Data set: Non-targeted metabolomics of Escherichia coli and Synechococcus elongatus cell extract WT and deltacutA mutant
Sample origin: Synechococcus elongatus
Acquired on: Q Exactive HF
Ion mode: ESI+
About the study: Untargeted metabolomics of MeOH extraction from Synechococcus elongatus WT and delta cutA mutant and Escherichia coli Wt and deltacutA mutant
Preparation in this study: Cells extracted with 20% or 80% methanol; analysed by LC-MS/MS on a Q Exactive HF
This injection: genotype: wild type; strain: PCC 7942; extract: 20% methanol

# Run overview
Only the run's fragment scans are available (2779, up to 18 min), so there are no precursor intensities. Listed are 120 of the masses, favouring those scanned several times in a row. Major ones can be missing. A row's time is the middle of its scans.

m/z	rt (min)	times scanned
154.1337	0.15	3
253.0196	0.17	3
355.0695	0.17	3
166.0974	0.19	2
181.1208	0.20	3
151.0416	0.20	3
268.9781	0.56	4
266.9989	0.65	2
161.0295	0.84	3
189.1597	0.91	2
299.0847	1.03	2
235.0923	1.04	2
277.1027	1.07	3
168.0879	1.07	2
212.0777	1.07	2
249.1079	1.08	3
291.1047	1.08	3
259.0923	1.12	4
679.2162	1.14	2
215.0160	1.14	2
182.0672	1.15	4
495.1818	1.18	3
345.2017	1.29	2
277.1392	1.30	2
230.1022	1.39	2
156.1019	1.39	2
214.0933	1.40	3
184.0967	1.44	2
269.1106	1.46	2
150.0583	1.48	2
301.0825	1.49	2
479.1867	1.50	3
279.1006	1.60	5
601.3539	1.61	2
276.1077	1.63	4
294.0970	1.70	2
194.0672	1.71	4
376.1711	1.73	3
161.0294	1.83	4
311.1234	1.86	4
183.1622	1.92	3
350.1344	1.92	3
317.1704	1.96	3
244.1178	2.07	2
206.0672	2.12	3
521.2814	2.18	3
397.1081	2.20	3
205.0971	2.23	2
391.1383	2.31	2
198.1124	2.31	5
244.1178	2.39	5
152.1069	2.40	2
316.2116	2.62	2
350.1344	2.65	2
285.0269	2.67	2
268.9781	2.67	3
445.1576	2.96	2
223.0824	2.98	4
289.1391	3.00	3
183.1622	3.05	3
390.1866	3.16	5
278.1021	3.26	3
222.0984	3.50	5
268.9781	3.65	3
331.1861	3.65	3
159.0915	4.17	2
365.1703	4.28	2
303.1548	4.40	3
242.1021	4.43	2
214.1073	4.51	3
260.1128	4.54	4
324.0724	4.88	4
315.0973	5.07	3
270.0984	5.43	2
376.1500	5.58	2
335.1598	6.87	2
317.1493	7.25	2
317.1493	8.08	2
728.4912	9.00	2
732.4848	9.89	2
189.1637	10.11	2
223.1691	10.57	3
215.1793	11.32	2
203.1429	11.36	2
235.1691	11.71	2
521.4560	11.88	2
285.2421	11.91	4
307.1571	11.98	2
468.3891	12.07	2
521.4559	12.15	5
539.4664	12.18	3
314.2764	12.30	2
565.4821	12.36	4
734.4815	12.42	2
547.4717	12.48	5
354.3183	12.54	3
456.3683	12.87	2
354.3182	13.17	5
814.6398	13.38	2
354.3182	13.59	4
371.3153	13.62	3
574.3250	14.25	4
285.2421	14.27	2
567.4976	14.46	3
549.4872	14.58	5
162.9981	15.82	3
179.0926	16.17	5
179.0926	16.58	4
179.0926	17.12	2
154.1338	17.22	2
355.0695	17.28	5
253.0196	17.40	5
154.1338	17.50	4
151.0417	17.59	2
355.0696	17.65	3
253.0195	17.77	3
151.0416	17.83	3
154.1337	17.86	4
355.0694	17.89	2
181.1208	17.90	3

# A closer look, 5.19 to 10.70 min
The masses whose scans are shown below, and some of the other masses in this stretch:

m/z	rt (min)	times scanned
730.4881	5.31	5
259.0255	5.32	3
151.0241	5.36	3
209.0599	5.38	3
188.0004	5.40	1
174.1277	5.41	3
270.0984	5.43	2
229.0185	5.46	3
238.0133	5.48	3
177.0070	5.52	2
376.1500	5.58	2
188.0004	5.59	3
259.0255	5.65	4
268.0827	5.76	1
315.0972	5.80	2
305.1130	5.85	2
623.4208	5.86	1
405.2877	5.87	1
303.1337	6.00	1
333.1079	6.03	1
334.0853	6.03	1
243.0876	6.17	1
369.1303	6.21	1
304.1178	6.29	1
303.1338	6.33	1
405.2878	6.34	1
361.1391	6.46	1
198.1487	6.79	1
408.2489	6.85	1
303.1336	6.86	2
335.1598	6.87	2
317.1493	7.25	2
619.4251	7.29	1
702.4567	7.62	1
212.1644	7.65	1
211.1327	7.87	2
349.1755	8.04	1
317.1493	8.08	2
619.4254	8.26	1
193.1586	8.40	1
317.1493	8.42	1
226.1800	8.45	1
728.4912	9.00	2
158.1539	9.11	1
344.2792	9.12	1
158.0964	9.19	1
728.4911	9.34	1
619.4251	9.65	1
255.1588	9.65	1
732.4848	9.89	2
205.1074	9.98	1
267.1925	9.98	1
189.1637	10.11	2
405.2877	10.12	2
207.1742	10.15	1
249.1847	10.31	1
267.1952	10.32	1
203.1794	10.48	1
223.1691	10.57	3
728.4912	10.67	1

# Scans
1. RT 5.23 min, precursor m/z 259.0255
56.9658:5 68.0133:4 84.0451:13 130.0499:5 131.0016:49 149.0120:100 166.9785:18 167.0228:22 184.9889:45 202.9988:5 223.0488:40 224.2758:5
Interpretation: Reads as metal adduct ion.

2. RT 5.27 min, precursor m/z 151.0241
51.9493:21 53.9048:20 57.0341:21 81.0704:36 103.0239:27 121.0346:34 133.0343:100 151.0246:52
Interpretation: Unassigned.

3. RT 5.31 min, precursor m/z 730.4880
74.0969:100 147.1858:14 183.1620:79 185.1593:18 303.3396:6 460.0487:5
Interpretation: Low-mass fragments fit 74.0969 C4H12N+. Formula candidates: C42H68NO9+ 0.32.

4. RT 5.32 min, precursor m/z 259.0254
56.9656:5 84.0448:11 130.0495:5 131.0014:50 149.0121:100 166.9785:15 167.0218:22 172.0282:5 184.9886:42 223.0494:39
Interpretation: Reads as metal adduct ion.

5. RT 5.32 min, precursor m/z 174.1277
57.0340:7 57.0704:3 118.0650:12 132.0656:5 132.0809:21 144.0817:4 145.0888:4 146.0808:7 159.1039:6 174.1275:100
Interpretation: Likely 2,2,4-Trimethyl-1,2-dihydroquinoline, CC1=CC(C)(C)Nc2ccccc21 (C12H15N, [M+H]+).
Peaks:
57.0704 C4H9+
118.0650 C8H8N+ (loss of C4H8)
132.0809 C9H10N+ (loss of C3H6)
144.0817 C10H10N+ (loss of C2H6)
145.0888 C10H11N+•
159.1039 C11H13N+•
174.1275 precursor
Chance of each structure for C12H15N [M+H]+:
2,2,4-Trimethyl-1,2-dihydroquinoline, CC1=CC(C)(C)Nc2ccccc21: 82%
none of these: 18%

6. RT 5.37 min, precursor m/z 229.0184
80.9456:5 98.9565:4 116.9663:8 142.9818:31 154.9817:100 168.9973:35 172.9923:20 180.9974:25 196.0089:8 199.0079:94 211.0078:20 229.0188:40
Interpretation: Neutral losses: H2O to 211.0078, CH2O to 199.0079, C2H4O2 to 168.9973.

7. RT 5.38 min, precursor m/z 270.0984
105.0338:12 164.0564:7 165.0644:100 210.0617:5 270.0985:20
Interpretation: No annotation.

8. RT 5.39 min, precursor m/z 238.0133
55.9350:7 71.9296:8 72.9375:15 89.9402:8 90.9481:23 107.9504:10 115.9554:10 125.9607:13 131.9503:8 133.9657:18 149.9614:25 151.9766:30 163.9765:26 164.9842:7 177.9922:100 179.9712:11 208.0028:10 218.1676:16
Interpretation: Reads as inorganic or metal-containing ion.

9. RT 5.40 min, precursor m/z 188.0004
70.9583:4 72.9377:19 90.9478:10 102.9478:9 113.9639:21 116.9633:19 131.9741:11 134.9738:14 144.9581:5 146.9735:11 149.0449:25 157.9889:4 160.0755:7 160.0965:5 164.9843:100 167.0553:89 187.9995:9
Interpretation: Reads as inorganic or metal-containing ion.

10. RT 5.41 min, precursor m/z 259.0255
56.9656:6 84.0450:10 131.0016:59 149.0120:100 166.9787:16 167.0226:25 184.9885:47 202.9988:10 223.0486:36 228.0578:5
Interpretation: Reads as metal adduct ion.

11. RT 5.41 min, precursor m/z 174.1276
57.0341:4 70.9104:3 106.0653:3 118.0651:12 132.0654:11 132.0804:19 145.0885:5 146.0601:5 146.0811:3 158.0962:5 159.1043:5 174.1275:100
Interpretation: Likely 2,2,4-Trimethyl-1,2-dihydroquinoline, CC1=CC(C)(C)Nc2ccccc21 (C12H15N, [M+H]+).
Peaks:
106.0653 C7H8N+ (loss of C5H8)
118.0651 C8H8N+ (loss of C4H8)
132.0804 C9H10N+ (loss of C3H6)
145.0885 C10H11N+•
158.0962 C11H12N+ (loss of CH4)
159.1043 C11H13N+•
174.1275 precursor
Chance of each structure for C12H15N [M+H]+:
2,2,4-Trimethyl-1,2-dihydroquinoline, CC1=CC(C)(C)Nc2ccccc21: 81%
none of these: 19%

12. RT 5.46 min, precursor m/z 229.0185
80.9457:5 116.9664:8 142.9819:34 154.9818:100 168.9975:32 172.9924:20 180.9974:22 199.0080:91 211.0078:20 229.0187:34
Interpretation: Neutral losses: H2O to 211.0078, CH2O to 199.0080, C2H4O2 to 168.9975.

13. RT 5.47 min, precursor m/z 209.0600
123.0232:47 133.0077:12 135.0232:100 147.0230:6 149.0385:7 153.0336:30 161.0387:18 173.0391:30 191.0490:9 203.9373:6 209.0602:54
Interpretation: Neutral losses: 2 H2O to 173.0391. Formula candidates: C14H9O2+ 0.88.

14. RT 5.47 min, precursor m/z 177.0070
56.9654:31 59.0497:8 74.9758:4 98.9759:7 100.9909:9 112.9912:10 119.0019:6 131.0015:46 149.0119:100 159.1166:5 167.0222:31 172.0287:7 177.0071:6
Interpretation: Reads as calcium adduct ion (CaC4H9O5+).

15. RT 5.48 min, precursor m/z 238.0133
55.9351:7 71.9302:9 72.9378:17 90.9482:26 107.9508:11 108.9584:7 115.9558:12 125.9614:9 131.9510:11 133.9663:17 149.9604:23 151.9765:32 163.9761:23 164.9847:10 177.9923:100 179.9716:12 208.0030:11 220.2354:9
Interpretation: Reads as inorganic or metal-containing ion.

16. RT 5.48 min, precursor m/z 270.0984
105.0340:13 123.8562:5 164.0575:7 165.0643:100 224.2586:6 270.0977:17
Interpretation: No confident match or formula.

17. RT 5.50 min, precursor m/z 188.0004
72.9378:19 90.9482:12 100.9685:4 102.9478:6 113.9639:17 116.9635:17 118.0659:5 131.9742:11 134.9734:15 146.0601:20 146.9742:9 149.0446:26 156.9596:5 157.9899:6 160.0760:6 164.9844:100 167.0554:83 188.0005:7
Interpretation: Reads as inorganic or metal-containing ion.

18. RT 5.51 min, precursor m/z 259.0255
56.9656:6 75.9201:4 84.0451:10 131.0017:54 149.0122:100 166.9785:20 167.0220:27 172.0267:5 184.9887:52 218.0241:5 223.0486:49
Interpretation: Reads as metal adduct ion.

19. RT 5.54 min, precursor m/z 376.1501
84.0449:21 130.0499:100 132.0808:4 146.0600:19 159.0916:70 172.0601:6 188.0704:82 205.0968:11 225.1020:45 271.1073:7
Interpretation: Ion C18H22N3O6+, likely [M+H]+ of C18H21N3O6; structure open. Class: Carboxylic acids and derivatives.
Peaks:
84.0449 C4H6NO+
130.0499 C5H8NO3+
132.0808 C9H10N+
146.0600 C9H8NO+
159.0916 C10H11N2+
172.0601 C7H10NO4+
188.0704 C11H10NO2+
205.0968 C11H13N2O2+
225.1020 C14H13N2O+
271.1073 C15H15N2O3+
Chance of each structure for C18H21N3O6 [M+H]+:
CC(=O)NC(CCC(=O)NC(Cc1c[nH]c2ccccc12)C(=O)O)C(=O)O (in silico): 22%
none of these: 78%

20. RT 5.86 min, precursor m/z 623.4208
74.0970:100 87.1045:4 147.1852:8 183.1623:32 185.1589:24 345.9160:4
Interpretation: Low-mass fragments fit 74.0970 C4H12N+. Formula candidates: C41H55N2O3+ 0.10.

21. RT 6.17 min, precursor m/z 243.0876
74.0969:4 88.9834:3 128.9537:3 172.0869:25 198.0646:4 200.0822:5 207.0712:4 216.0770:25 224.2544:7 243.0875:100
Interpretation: lumichrome, Cc1cc2nc3[nH]c(=O)[nH]c(=O)c3nc2cc1C; C12H10N4O2, [M+H]+. No standard was run.
Peaks:
172.0869 C10H10N3+ (loss of C2HNO2)
200.0822 C11H10N3O+ (loss of HNCO)
216.0770 C11H10N3O2+ (loss of HCN)
243.0875 precursor
Chance of each structure for C12H10N4O2 [M+H]+:
lumichrome, Cc1cc2nc3[nH]c(=O)[nH]c(=O)c3nc2cc1C: 91%
none of these: 9%

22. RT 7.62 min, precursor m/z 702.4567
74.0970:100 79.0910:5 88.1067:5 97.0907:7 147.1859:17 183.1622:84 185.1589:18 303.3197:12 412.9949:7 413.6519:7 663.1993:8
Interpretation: Low-mass fragments fit 74.0970 C4H12N+. Formula candidates: C40H64NO9+ 0.21.

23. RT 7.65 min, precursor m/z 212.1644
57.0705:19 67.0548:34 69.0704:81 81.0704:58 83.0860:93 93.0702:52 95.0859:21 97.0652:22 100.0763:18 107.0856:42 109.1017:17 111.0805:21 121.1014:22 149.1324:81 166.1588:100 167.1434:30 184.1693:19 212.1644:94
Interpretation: Level 3: related to the [M+H-H2O]+ ion of Dodecanedioic acid, O=C(O)CCCCCCCCCCC(=O)O, with +HN -O (-0.9840 Da). Ion formula C12H22NO2+. Reads as O replaced by NH (such as acid to amide). Treat the relationship as a lead only.
Peaks:
57.0705 C4H9+
67.0548 C5H7+
69.0704 C5H9+
81.0704 C6H9+
83.0860 C6H11+
93.0702 C7H9+
95.0859 C7H11+
97.0652 C6H9O+
107.0856 C8H11+
109.1017 C8H13+
111.0805 C7H11O+
121.1014 C9H13+ (loss of C3H9NO2)
149.1324 C11H17+ (loss of CH5NO2)
166.1588 C11H20N+ (loss of CH2O2)
167.1434 C11H19O+ (loss of CH3NO)
212.1644 precursor

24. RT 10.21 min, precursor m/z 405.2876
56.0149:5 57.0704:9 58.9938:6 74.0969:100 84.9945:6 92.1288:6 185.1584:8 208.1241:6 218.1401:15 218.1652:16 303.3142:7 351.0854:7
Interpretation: Low-mass fragments fit 74.0969 C4H12N+, 57.0704 C4H9+.

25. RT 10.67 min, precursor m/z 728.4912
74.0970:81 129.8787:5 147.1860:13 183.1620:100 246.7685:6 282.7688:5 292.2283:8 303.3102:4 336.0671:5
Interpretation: Low-mass fragments fit 74.0970 C4H12N+. Formula candidates: C37H71NNaO11+ 0.16.

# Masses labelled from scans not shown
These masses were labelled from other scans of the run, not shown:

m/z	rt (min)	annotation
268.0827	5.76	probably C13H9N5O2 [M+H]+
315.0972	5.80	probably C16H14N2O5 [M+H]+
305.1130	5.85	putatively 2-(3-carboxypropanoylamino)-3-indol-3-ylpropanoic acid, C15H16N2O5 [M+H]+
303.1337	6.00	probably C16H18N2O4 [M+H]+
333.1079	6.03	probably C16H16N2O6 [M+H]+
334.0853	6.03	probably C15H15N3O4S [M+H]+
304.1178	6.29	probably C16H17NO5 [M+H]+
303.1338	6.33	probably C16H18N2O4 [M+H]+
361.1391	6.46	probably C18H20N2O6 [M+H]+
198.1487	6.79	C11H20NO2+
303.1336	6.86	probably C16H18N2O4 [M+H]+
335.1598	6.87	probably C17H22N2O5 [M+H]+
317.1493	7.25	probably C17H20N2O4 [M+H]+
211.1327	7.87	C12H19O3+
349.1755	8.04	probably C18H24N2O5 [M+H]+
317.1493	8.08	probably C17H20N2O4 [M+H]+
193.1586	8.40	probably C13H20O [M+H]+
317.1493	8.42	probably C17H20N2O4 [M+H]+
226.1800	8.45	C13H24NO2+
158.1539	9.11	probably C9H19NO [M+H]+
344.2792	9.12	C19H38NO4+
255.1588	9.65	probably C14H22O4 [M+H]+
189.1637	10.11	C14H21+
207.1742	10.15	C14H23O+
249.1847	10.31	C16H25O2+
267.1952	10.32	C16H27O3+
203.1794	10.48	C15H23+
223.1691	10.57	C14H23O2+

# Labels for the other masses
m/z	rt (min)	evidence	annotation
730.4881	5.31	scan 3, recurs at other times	unknown (perhaps background, or a peak's tail)
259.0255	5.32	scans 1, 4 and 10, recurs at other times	probably a metal adduct ion (perhaps background, or a peak's tail)
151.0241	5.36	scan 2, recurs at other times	unknown (perhaps background, or a peak's tail)
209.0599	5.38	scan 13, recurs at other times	unknown (perhaps background, or a peak's tail)
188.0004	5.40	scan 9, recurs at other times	probably an inorganic or metal-containing ion (perhaps background, or a peak's tail)
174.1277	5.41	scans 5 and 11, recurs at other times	likely 2,2,4-Trimethyl-1,2-dihydroquinoline, C12H15N [M+H]+, usually a lab contaminant (perhaps background, or a peak's tail)
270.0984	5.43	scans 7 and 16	unknown
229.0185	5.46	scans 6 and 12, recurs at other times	unknown (perhaps background, or a peak's tail)
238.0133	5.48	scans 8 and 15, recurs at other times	probably an inorganic or metal-containing ion (perhaps background, or a peak's tail)
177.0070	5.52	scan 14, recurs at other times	probably a calcium adduct ion (perhaps background, or a peak's tail)
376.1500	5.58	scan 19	probably C18H21N3O6 [M+H]+
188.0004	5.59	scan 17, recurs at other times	probably an inorganic or metal-containing ion (perhaps background, or a peak's tail)
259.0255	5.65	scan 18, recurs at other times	probably a metal adduct ion (perhaps background, or a peak's tail)
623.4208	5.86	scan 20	unknown
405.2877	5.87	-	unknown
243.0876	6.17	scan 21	lumichrome, C12H10N4O2 [M+H]+
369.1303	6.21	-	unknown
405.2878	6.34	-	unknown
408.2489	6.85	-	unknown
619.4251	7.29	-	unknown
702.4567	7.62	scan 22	unknown
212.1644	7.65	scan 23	C12H22NO2+
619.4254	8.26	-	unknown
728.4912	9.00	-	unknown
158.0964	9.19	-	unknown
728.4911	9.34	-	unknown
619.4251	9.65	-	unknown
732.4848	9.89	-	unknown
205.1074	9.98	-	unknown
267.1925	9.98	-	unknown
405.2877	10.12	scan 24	unknown
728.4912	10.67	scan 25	unknown